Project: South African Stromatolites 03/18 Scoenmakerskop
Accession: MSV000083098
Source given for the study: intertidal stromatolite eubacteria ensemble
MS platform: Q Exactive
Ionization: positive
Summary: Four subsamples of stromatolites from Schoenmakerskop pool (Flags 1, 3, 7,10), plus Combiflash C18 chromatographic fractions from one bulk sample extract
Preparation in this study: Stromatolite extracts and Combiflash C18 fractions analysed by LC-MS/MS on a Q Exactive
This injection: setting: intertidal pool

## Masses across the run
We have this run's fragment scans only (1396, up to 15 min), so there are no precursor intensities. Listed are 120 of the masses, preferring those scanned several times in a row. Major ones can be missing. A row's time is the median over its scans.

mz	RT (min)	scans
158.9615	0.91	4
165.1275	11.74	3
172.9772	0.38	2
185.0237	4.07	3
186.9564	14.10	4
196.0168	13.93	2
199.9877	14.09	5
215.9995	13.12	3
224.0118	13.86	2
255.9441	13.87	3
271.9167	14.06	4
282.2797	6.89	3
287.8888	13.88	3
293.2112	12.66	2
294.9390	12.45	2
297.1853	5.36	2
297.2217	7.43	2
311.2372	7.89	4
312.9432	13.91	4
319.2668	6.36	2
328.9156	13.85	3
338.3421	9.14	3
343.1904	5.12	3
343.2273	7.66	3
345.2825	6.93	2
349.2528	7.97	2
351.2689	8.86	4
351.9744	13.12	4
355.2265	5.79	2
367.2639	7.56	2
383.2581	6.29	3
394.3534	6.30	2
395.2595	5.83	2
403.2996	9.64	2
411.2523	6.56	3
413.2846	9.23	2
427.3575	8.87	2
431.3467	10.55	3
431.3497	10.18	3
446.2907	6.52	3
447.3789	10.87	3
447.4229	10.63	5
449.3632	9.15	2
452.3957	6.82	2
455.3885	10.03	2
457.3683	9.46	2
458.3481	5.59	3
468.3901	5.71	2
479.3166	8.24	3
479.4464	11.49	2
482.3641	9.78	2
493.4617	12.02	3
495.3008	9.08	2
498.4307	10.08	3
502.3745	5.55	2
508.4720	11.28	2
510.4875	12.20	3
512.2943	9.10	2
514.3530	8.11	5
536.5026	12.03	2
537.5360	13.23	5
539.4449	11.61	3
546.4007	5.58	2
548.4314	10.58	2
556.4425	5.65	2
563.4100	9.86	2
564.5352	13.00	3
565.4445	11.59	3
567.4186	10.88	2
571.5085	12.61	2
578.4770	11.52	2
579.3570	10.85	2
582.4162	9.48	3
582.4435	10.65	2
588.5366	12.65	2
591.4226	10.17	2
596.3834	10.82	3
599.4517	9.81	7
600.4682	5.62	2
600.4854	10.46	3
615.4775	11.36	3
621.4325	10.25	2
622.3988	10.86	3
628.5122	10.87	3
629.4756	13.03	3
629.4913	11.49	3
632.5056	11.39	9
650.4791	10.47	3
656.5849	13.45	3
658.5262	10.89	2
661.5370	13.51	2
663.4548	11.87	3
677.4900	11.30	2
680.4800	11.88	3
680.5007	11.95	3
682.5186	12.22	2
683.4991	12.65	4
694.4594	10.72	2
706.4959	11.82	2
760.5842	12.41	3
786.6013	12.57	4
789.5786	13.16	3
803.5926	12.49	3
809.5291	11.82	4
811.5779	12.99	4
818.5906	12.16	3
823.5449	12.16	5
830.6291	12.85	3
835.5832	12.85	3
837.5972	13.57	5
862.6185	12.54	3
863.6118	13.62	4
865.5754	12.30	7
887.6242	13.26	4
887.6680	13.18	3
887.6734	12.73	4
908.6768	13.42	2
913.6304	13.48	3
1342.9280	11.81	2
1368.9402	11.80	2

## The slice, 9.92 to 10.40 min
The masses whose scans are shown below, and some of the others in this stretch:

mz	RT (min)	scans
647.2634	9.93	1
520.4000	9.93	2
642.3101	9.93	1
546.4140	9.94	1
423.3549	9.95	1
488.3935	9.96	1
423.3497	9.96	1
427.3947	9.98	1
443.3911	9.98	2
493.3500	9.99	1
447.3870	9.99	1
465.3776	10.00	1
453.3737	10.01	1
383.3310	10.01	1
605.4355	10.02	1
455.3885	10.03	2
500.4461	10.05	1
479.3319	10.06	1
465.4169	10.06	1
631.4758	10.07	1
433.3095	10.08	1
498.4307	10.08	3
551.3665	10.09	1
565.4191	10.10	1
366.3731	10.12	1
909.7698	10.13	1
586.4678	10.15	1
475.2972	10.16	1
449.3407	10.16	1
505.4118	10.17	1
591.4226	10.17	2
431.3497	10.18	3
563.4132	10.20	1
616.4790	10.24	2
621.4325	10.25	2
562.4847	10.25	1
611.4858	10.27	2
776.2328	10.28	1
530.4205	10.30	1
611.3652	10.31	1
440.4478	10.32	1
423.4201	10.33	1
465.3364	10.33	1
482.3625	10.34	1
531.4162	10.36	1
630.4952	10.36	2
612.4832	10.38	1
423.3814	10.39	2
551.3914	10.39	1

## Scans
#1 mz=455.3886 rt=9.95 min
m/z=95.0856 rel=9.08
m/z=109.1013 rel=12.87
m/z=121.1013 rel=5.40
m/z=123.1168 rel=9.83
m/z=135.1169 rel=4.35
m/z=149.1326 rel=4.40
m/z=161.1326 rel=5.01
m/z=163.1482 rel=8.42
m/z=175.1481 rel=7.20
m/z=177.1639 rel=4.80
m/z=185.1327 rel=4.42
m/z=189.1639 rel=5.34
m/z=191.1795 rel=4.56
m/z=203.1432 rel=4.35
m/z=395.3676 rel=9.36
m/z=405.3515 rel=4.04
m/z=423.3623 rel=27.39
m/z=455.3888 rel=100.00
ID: Ion C31H51O2+, likely [M+H]+ of C31H50O2; structure open.
Peak assignments: 95.0856 C7H11+; 109.1013 C8H13+; 123.1168 C9H15+; 135.1169 C10H15+; 149.1326 C11H17+; 161.1326 C12H17+; 163.1482 C12H19+; 175.1481 C13H19+; 177.1639 C13H21+; 185.1327 C14H17+; 189.1639 C14H21+; 191.1795 C14H23+; 203.1432 C14H19O+; 395.3676 C29H47+; 405.3515 C30H45+; 423.3623 C30H47O+; 455.3888 C31H51O2+ precursor
Ranked candidates for C31H50O2 [M+H]+: 0.10 COC1CCC2(C)C3=CC(=O)C4(C)C5CCC(C(C)C)C5(C)CCC4(C)C3CCC2C1(C)C; 0.10 COC1CCC2(C)C3CCC4C(=CCC5C(C)(C)C(=O)CCC45C)CC3(C)CCC2C1(C)C; 0.80 not listed

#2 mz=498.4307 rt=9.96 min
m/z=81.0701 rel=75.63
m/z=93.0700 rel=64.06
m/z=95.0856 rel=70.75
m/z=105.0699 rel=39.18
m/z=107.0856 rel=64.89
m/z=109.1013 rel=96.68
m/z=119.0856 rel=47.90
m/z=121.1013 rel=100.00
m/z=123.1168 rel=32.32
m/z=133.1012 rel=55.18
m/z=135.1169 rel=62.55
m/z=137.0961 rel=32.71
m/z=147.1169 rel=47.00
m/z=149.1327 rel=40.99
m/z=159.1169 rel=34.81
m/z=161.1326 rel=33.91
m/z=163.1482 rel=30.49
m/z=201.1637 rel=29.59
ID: The ion is C33H56NO2+. Class: Prenol lipids.
Peak assignments: 81.0701 C6H9+; 93.0700 C7H9+; 95.0856 C7H11+; 105.0699 C8H9+; 107.0856 C8H11+; 109.1013 C8H13+; 119.0856 C9H11+; 123.1168 C9H15+; 133.1012 C10H13+; 135.1169 C10H15+; 137.0961 C9H13O+; 147.1169 C11H15+; 149.1327 C11H17+; 159.1169 C12H15+; 161.1326 C12H17+; 163.1482 C12H19+; 201.1637 C15H21+

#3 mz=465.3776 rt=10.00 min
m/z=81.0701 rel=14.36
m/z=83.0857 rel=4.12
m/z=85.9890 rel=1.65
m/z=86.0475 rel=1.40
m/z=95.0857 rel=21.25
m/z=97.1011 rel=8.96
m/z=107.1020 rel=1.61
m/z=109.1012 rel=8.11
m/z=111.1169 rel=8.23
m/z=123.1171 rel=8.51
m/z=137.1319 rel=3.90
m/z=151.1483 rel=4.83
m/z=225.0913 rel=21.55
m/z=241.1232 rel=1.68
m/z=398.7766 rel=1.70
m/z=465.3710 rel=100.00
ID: Candidate ion formulas, none certain: C25H53O7+, score 0.37. Fragments with one fitting formula: 151.1483 C11H19+, 137.1319 C10H17+, 123.1171 C9H15+, 111.1169 C8H15+, 109.1012 C8H13+, 97.1011 C7H13+, 95.0857 C7H11+, 83.0857 C6H11+, 81.0701 C6H9+.

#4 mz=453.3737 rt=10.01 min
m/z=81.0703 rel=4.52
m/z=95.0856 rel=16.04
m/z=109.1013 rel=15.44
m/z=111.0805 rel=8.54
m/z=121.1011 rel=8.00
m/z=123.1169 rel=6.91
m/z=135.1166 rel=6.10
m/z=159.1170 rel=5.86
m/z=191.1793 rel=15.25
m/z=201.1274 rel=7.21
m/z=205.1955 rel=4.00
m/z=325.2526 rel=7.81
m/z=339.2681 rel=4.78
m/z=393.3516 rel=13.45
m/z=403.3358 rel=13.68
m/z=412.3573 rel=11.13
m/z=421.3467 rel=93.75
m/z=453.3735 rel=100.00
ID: The ion is C31H49O2+.
Peak assignments: 81.0703 C6H9+; 95.0856 C7H11+; 109.1013 C8H13+; 111.0805 C7H11O+; 123.1169 C9H15+; 135.1166 C10H15+; 159.1170 C12H15+; 191.1793 C14H23+; 201.1274 C14H17O+; 205.1955 C15H25+; 325.2526 C23H33O+; 339.2681 C24H35O+; 393.3516 C29H45+; 403.3358 C30H43+; 421.3467 C30H45O+; 453.3735 C31H49O2+ precursor
Ranked candidates: 0.06 CC(CC=CC(C)(C)C)C1CCC2(C)C3C(O)C=C4C(CCC(O)C4(C)C)C3(C=O)CCC12C as [M+H-H2O]+; 0.04 Cornusalterin I, COC(C=C(C)C)CC(C)C1CCC2(C)C3=CCC4C(C)(C)C(=O)CCC4(C)C3=CCC12C as [M+H]+; 0.90 not listed

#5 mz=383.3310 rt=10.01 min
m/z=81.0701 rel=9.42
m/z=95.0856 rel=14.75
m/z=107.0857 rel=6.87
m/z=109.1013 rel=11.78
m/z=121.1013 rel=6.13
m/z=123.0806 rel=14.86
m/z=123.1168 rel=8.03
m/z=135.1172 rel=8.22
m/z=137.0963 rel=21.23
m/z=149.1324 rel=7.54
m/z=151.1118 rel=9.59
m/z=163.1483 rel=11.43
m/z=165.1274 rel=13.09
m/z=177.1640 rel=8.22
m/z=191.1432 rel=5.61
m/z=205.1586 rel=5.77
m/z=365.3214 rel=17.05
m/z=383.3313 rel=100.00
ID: The ion is C27H43O+.
Peak assignments: 81.0701 C6H9+; 95.0856 C7H11+; 107.0857 C8H11+; 109.1013 C8H13+; 123.0806 C8H11O+; 123.1168 C9H15+; 135.1172 C10H15+; 137.0963 C9H13O+; 149.1324 C11H17+; 151.1118 C10H15O+; 163.1483 C12H19+; 165.1274 C11H17O+; 177.1640 C13H21+; 191.1432 C13H19O+; 205.1586 C14H21O+; 365.3214 C27H41+; 383.3313 C27H43O+ precursor

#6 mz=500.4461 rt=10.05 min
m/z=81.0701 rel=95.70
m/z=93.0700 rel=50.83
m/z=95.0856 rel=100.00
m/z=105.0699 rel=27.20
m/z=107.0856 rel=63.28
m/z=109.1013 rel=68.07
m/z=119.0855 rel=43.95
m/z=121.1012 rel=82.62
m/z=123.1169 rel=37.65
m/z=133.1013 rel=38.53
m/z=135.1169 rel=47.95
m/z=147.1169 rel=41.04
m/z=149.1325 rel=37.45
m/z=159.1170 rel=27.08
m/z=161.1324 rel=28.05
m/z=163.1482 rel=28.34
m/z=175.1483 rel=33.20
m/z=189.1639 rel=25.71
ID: Ion C33H58NO2+, likely [M+NH4]+ of C33H54O2; structure open. Class: Prenol lipids.
Peak assignments: 81.0701 C6H9+; 93.0700 C7H9+; 95.0856 C7H11+; 105.0699 C8H9+; 107.0856 C8H11+; 109.1013 C8H13+; 119.0855 C9H11+; 123.1169 C9H15+; 133.1013 C10H13+; 135.1169 C10H15+; 147.1169 C11H15+; 149.1325 C11H17+; 159.1170 C12H15+; 161.1324 C12H17+; 163.1482 C12H19+; 175.1483 C13H19+; 189.1639 C14H21+

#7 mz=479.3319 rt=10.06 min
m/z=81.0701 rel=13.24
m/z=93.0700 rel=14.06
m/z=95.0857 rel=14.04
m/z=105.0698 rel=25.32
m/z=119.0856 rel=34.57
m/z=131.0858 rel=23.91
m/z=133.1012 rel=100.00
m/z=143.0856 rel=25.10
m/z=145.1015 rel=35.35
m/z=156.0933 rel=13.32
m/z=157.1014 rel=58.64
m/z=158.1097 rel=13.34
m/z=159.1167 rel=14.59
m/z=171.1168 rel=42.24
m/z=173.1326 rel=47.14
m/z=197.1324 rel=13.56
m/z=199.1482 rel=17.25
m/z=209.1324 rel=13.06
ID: Candidate ion formulas, none certain: C35H43O+, score 0.65; C27H47N2O3S+, score 0.12. Under C35H43O+: fragment formulas: 209.1324 C16H17+, 199.1482 C15H19+, 197.1324 C15H17+, 173.1326 C13H17+, 171.1168 C13H15+, 159.1167 C12H15+, 157.1014 C12H13+, 145.1015 C11H13+, 143.0856 C11H11+, 133.1012 C10H13+, 131.0858 C10H11+, 119.0856 C9H11+, 105.0698 C8H9+, 95.0857 C7H11+, 93.0700 C7H9+, 81.0701 C6H9+.

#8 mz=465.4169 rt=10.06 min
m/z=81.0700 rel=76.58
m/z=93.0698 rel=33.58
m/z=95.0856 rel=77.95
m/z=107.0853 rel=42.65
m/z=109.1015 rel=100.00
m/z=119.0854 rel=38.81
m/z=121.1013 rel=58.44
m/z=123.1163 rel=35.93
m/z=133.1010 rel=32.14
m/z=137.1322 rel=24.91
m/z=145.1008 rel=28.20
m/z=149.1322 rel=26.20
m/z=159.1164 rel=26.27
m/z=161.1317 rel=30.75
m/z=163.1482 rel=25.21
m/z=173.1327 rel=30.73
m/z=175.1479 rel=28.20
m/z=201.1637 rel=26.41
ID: Candidate ion formulas, none certain: C27H53N4O2+, score 0.24. Fragments with one fitting formula: 173.1327 C13H17+, 163.1482 C12H19+, 159.1164 C12H15+, 149.1322 C11H17+, 145.1008 C11H13+, 137.1322 C10H17+, 133.1010 C10H13+, 123.1163 C9H15+, 119.0854 C9H11+, 109.1015 C8H13+, 107.0853 C8H11+, 95.0856 C7H11+, 93.0698 C7H9+, 81.0700 C6H9+.

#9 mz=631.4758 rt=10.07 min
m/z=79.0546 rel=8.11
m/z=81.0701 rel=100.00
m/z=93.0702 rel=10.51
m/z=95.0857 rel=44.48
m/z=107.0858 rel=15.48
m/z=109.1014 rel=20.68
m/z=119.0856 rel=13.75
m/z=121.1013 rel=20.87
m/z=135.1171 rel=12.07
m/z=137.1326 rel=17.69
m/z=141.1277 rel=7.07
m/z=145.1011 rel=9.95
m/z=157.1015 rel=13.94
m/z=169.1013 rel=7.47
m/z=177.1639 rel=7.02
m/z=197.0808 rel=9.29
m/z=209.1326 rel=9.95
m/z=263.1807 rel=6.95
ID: Candidate ion formulas, none certain: C39H67O4S+, score 0.25; C35H67O9+, score 0.24; C42H63O4+, score 0.09. Fragments with one fitting formula: 169.1013 C13H13+, 157.1015 C12H13+, 145.1011 C11H13+, 141.1277 C9H17O+, 137.1326 C10H17+, 135.1171 C10H15+, 119.0856 C9H11+, 109.1014 C8H13+, 107.0858 C8H11+, 95.0857 C7H11+, 93.0702 C7H9+, 81.0701 C6H9+, 79.0546 C6H7+.

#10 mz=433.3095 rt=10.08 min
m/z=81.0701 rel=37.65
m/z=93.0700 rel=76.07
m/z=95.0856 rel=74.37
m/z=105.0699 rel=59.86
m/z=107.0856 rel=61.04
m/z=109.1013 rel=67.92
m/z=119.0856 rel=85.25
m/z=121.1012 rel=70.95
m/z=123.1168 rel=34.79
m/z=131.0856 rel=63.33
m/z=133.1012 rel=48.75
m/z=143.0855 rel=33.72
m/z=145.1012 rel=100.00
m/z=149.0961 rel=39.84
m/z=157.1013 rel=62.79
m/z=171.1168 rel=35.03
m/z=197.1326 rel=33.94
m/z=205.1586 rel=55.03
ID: The ion is C30H41O2+.
Peak assignments: 81.0701 C6H9+; 93.0700 C7H9+; 95.0856 C7H11+; 105.0699 C8H9+; 107.0856 C8H11+; 109.1013 C8H13+; 119.0856 C9H11+; 123.1168 C9H15+; 131.0856 C10H11+; 133.1012 C10H13+; 143.0855 C11H11+; 145.1012 C11H13+; 149.0961 C10H13O+; 157.1013 C12H13+; 171.1168 C13H15+; 197.1326 C15H17+; 205.1586 C14H21O+

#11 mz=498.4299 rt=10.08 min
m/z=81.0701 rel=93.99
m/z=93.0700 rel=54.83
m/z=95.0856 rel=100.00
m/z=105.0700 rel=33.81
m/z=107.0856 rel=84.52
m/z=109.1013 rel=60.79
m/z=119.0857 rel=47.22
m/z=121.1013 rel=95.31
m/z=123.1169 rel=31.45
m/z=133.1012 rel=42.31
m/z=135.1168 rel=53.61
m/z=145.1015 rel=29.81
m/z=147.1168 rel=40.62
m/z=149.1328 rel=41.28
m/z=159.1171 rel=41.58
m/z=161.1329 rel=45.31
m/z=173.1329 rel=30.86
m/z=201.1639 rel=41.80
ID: The ion is C33H56NO2+. Class: Prenol lipids.
Peak assignments: 81.0701 C6H9+; 93.0700 C7H9+; 95.0856 C7H11+; 105.0700 C8H9+; 107.0856 C8H11+; 109.1013 C8H13+; 119.0857 C9H11+; 123.1169 C9H15+; 133.1012 C10H13+; 135.1168 C10H15+; 145.1015 C11H13+; 147.1168 C11H15+; 149.1328 C11H17+; 159.1171 C12H15+; 161.1329 C12H17+; 173.1329 C13H17+; 201.1639 C15H21+

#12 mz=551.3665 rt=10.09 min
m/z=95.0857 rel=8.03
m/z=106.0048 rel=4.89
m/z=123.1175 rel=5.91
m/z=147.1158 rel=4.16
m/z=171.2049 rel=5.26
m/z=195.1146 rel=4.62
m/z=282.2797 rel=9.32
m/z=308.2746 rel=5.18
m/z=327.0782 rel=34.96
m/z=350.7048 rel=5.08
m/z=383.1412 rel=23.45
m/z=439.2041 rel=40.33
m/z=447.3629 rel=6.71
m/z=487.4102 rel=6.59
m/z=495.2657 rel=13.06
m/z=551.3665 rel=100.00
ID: Fragments with one fitting formula: 123.1175 C9H15+, 95.0857 C7H11+.

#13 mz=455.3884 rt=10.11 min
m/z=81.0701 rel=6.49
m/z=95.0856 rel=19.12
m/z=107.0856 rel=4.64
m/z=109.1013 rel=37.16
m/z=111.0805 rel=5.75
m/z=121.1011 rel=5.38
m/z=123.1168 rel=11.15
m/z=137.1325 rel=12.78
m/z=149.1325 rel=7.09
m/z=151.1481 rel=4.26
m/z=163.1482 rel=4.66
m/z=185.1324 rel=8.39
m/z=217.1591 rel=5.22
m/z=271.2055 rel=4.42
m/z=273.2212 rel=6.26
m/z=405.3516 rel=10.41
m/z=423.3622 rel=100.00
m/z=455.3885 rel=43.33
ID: The ion is C31H51O2+.
Peak assignments: 81.0701 C6H9+; 95.0856 C7H11+; 107.0856 C8H11+; 109.1013 C8H13+; 111.0805 C7H11O+; 123.1168 C9H15+; 137.1325 C10H17+; 149.1325 C11H17+; 151.1481 C11H19+; 163.1482 C12H19+; 185.1324 C14H17+; 217.1591 C15H21O+; 271.2055 C19H27O+; 273.2212 C19H29O+; 405.3516 C30H45+; 423.3622 C30H47O+; 455.3885 C31H51O2+ precursor

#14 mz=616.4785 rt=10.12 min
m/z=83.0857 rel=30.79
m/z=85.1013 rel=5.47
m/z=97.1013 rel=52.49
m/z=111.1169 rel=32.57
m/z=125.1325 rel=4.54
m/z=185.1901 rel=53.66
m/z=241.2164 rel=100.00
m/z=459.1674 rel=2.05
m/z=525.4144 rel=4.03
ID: Ion C34H66NO8+, likely [M+NH4]+ of C34H62O8; structure open.
Peak assignments: 83.0857 C6H11+; 85.1013 C6H13+; 97.1013 C7H13+; 111.1169 C8H15+; 125.1325 C9H17+; 185.1901 C12H25O+; 241.2164 C15H29O2+; 525.4144 C31H57O6+

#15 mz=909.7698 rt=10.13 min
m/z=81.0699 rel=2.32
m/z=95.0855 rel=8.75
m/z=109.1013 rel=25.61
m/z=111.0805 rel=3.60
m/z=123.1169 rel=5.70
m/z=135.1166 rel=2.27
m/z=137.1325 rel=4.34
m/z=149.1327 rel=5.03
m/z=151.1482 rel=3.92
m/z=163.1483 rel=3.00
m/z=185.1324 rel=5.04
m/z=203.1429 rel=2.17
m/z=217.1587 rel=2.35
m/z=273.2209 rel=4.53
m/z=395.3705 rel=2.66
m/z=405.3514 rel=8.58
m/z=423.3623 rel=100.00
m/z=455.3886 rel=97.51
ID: Possibly a dimer of the ion at 455.3886. Fragments with one fitting formula: 149.1327 C11H17+, 123.1169 C9H15+, 109.1013 C8H13+, 95.0855 C7H11+.

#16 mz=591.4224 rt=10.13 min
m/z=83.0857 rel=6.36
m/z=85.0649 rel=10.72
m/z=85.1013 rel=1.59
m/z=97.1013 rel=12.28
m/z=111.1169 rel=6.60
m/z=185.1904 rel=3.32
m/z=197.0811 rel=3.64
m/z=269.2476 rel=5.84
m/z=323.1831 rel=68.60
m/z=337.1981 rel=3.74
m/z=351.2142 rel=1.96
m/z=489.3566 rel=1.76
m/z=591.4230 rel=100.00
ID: Candidate ion formulas, none certain: C30H59N2O9+, score 0.63. Under C30H59N2O9+: assigned ions: 337.1981 C14H29N2O7+, 323.1831 C13H27N2O7+, 269.2476 C17H33O2+, 197.0811 C10H13O4+, 185.1904 C12H25O+, 111.1169 C8H15+, 97.1013 C7H13+, 85.0649 C5H9O+, 83.0857 C6H11+.

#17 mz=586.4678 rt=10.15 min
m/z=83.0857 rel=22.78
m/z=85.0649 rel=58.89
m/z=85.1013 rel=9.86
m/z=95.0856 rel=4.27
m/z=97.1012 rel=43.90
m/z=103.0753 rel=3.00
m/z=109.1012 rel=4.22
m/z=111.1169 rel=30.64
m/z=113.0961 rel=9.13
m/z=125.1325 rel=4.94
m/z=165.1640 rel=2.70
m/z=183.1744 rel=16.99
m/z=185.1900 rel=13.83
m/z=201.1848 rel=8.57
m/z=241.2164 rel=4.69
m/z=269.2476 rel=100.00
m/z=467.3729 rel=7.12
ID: Candidate ion formulas, none certain: C33H64NO7+, score 0.85. Under C33H64NO7+: assigned product ions: 467.3729 C28H51O5+, 269.2476 C17H33O2+, 241.2164 C15H29O2+, 201.1848 C12H25O2+, 185.1900 C12H25O+, 183.1744 C12H23O+, 125.1325 C9H17+, 113.0961 C7H13O+, 111.1169 C8H15+, 109.1012 C8H13+, 97.1012 C7H13+, 95.0856 C7H11+, 85.1013 C6H13+, 85.0649 C5H9O+, 83.0857 C6H11+.

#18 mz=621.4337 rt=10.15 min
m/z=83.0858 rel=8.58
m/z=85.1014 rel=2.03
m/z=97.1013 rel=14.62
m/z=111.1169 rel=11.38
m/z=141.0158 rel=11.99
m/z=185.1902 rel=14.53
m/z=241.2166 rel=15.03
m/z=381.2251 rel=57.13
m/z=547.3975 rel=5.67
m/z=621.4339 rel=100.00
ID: Comes out with scan 14, and the two masses fit one molecule, C34H62O8, as [M+NH4]+ there and [M+Na]+ here. The ion is then C34H62NaO8+.
Peak assignments: 83.0858 C6H11+; 97.1013 C7H13+; 111.1169 C8H15+; 141.0158 C4H6NaO4+; 185.1902 C12H25O+; 241.2166 C15H29O2+; 381.2251 C19H34NaO6+; 621.4339 C34H62NaO8+ precursor

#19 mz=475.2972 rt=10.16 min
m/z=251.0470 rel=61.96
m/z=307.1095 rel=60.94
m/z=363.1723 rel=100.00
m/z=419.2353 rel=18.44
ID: Ion C28H44O4P+, likely [M+H]+ of C28H43O4P; structure open. Class: Organic phosphoric acids and derivatives.
Peak assignments: 251.0470 C12H12O4P+; 307.1095 C16H20O4P+; 363.1723 C20H28O4P+; 419.2353 C24H36O4P+
Ranked candidates for C28H43O4P [M+H]+: 0.39 bis(2,4-ditert-butylphenyl) hydrogen phosphate, CC(C)(C)c1ccc(OP(=O)(O)Oc2ccc(C(C)(C)C)cc2C(C)(C)C)c(C(C)(C)C)c1; 0.61 not listed

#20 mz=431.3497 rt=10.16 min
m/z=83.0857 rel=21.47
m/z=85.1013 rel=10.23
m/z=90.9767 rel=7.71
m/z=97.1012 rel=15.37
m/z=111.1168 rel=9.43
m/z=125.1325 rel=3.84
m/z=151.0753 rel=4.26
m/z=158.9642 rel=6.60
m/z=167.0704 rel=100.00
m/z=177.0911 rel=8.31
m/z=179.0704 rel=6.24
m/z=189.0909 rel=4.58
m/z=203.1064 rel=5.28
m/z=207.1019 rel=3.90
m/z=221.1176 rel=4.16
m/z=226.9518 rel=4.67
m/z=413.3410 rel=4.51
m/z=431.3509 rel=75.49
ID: Best ion formula, uncertain: C28H47O3+.
Peak assignments: 83.0857 C6H11+; 85.1013 C6H13+; 97.1012 C7H13+; 111.1168 C8H15+; 151.0753 C9H11O2+; 167.0704 C9H11O3+; 177.0911 C11H13O2+; 179.0704 C10H11O3+; 189.0909 C12H13O2+; 203.1064 C13H15O2+; 221.1176 C13H17O3+; 413.3410 C28H45O2+; 431.3509 C28H47O3+ precursor
Ranked candidates for C28H46O3 [M+H]+: 0.14 CC(=CCC1=C(O)C(C)=C(C)C(=O)C1=O)CCCC(C)CCCC(C)CCCC(C)C; 0.12 CC1=C(C)C2=C(CCC(C)(CCCC(C)CCCC(C)CCCC(C)C)O2)C(=O)C1=O; 0.74 not listed

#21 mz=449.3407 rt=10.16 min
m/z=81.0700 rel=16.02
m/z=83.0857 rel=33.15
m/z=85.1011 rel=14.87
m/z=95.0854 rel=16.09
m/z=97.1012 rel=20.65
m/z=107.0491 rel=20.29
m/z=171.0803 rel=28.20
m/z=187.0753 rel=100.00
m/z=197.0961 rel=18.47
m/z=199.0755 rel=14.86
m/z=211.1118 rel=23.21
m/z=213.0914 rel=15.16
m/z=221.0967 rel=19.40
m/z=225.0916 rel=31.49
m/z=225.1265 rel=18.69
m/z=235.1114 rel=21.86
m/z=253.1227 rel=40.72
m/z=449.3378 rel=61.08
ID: Candidate ion formulas, none certain: C31H45O2+, score 0.89. Under C31H45O2+: assigned product ions: 253.1227 C17H17O2+, 235.1114 C17H15O+, 225.0916 C15H13O2+, 221.0967 C16H13O+, 213.0914 C14H13O2+, 211.1118 C15H15O+, 199.0755 C13H11O2+, 197.0961 C14H13O+, 187.0753 C12H11O2+, 171.0803 C12H11O+, 107.0491 C7H7O+, 97.1012 C7H13+, 95.0854 C7H11+, 85.1011 C6H13+, 83.0857 C6H11+, 81.0700 C6H9+.

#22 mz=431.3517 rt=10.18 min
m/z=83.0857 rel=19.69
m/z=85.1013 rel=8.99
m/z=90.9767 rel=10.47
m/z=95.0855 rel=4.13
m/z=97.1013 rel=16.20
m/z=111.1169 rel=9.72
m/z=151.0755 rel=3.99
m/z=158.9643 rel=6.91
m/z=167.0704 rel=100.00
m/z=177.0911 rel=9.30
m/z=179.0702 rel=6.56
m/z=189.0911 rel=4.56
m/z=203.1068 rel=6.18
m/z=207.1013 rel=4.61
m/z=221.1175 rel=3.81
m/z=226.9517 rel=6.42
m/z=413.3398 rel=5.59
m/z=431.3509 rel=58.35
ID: Best ion formula, uncertain: C28H47O3+.
Peak assignments: 83.0857 C6H11+; 85.1013 C6H13+; 95.0855 C7H11+; 97.1013 C7H13+; 111.1169 C8H15+; 167.0704 C9H11O3+; 177.0911 C11H13O2+; 179.0702 C10H11O3+; 189.0911 C12H13O2+; 203.1068 C13H15O2+; 207.1013 C12H15O3+; 431.3509 C28H47O3+ precursor

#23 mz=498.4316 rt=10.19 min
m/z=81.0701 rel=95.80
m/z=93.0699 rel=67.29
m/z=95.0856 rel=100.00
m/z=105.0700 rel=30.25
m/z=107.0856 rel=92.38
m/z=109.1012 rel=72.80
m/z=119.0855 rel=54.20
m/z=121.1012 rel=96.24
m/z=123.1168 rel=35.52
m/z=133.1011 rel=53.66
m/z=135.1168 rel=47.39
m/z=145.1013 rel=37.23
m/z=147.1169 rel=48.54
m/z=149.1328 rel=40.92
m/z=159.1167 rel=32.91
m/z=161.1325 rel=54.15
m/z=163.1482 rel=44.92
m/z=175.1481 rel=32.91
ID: The ion is C33H56NO2+. Class: Prenol lipids.
Peak assignments: 81.0701 C6H9+; 93.0699 C7H9+; 95.0856 C7H11+; 105.0700 C8H9+; 107.0856 C8H11+; 109.1012 C8H13+; 119.0855 C9H11+; 123.1168 C9H15+; 133.1011 C10H13+; 135.1168 C10H15+; 145.1013 C11H13+; 147.1169 C11H15+; 149.1328 C11H17+; 159.1167 C12H15+; 161.1325 C12H17+; 163.1482 C12H19+; 175.1481 C13H19+

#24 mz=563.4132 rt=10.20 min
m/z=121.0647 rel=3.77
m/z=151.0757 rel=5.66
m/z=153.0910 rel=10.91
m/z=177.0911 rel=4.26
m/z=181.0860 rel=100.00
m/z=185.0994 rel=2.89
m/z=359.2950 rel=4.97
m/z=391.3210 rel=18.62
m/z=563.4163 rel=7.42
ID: Candidate ion formulas, none certain: C34H59O4S+, score 0.17.

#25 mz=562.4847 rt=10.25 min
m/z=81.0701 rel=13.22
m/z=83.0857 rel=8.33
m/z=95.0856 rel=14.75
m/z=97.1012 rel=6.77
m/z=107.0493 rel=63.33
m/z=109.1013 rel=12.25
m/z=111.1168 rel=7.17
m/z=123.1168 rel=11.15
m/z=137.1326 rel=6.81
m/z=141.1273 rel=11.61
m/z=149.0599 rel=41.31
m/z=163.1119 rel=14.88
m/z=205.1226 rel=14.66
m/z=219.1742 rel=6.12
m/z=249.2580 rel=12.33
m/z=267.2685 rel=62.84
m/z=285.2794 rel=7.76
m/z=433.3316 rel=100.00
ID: The ion is C35H64NO4+.
Peak assignments: 81.0701 C6H9+; 83.0857 C6H11+; 95.0856 C7H11+; 97.1012 C7H13+; 107.0493 C7H7O+; 109.1013 C8H13+; 111.1168 C8H15+; 123.1168 C9H15+; 137.1326 C10H17+; 141.1273 C9H17O+; 149.0599 C9H9O2+; 163.1119 C11H15O+; 205.1226 C13H17O2+; 219.1742 C15H23O+; 249.2580 C18H33+; 267.2685 C18H35O+; 285.2794 C18H37O2+; 433.3316 C27H45O4+

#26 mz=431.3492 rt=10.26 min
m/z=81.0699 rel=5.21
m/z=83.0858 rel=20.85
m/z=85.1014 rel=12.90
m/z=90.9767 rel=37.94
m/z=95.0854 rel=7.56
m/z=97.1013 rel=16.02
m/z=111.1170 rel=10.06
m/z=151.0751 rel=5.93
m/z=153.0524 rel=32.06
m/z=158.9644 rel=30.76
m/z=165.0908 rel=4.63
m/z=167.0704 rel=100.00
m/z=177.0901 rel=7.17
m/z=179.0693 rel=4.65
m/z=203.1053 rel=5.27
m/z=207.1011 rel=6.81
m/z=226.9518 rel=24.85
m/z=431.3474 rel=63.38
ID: Fragments with one fitting formula: 111.1170 C8H15+, 97.1013 C7H13+, 95.0854 C7H11+, 85.1014 C6H13+, 83.0858 C6H11+, 81.0699 C6H9+.

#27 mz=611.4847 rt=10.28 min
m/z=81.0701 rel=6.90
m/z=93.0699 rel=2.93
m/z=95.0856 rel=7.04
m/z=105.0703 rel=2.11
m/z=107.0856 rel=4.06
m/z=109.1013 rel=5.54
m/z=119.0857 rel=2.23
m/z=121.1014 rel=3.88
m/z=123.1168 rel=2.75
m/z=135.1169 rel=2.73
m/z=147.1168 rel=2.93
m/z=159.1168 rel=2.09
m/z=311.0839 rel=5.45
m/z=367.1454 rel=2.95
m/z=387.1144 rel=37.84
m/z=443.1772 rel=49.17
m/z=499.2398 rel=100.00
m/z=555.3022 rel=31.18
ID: Fragments with one fitting formula: 109.1013 C8H13+, 95.0856 C7H11+, 81.0701 C6H9+.

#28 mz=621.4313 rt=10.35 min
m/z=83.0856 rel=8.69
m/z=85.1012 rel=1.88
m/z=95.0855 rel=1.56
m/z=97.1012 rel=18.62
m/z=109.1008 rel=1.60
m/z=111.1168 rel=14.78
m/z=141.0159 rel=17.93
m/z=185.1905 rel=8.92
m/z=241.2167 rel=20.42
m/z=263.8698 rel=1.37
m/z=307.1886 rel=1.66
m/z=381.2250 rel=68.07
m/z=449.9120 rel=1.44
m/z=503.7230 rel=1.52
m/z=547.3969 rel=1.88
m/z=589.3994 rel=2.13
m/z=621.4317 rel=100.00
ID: This mass peaks at the same time as that of scan 14, and together they fit one molecule, C34H62O8, as [M+NH4]+ there and [M+Na]+ here. So this ion is probably C34H62NaO8+.
Peak assignments: 83.0856 C6H11+; 97.1012 C7H13+; 111.1168 C8H15+; 141.0159 C4H6NaO4+; 185.1905 C12H25O+; 241.2167 C15H29O2+; 381.2250 C19H34NaO6+; 621.4317 C34H62NaO8+ precursor

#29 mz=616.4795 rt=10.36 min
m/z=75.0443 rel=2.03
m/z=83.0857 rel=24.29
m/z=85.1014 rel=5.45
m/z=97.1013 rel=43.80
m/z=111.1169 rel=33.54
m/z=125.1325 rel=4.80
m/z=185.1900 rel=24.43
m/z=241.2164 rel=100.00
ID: Ion C34H66NO8+, likely [M+NH4]+ of C34H62O8; structure open.
Peak assignments: 83.0857 C6H11+; 85.1014 C6H13+; 97.1013 C7H13+; 111.1169 C8H15+; 125.1325 C9H17+; 185.1900 C12H25O+; 241.2164 C15H29O2+

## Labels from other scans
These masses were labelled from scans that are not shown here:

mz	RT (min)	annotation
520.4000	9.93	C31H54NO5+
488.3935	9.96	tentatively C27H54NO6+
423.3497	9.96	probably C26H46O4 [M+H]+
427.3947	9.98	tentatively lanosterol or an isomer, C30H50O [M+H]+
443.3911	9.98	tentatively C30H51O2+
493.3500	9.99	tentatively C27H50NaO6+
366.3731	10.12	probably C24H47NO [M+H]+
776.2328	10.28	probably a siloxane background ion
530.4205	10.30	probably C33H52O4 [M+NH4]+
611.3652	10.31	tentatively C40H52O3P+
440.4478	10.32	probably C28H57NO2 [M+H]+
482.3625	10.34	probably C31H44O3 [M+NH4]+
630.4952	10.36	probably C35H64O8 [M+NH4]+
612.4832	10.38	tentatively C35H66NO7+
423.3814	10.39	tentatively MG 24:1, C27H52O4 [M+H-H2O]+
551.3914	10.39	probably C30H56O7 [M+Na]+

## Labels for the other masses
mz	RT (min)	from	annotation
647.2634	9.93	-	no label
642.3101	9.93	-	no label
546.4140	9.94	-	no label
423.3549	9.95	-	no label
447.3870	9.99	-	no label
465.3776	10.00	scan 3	no label
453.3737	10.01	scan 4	C31H49O2+
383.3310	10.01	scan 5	C27H43O+
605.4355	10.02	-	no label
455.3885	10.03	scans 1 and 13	probably C31H50O2 [M+H]+
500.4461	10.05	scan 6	probably C33H54O2 [M+NH4]+
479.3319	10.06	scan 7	no label
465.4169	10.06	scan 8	no label
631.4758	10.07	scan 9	no label
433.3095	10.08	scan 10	C30H41O2+
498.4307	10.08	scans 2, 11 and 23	C33H56NO2+
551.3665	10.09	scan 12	no label
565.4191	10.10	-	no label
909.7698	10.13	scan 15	no label
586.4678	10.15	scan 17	no label
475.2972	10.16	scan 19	probably C28H43O4P [M+H]+
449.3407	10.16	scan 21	no label
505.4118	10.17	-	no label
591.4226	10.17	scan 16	no label
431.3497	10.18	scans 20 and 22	tentatively C28H47O3+
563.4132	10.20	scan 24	no label
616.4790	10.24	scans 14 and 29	probably C34H62O8 [M+NH4]+
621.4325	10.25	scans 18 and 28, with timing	probably [M+Na]+ of the molecule that gives 616.4790 (C34H62O8)
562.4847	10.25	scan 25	C35H64NO4+
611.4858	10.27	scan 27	no label
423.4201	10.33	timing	probably [M+H-NH3]+ of the molecule that gives 440.4478 (C28H57NO2)
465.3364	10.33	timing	probably [M+H]+ of the molecule that gives 482.3625 (C31H44O3)
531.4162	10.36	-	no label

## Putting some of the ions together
- At 10.24 min, 2 masses probably come from one molecule, C34H62O8: 616.4790 [M+NH4]+ and 621.4325 [M+Na]+.
- At 10.32 min, 2 masses probably come from one molecule, C28H57NO2: 440.4478 [M+H]+ and 423.4201 [M+H-NH3]+.
- At 10.34 min, 2 masses probably come from one molecule, C31H44O3: 482.3625 [M+NH4]+ and 465.3364 [M+H]+.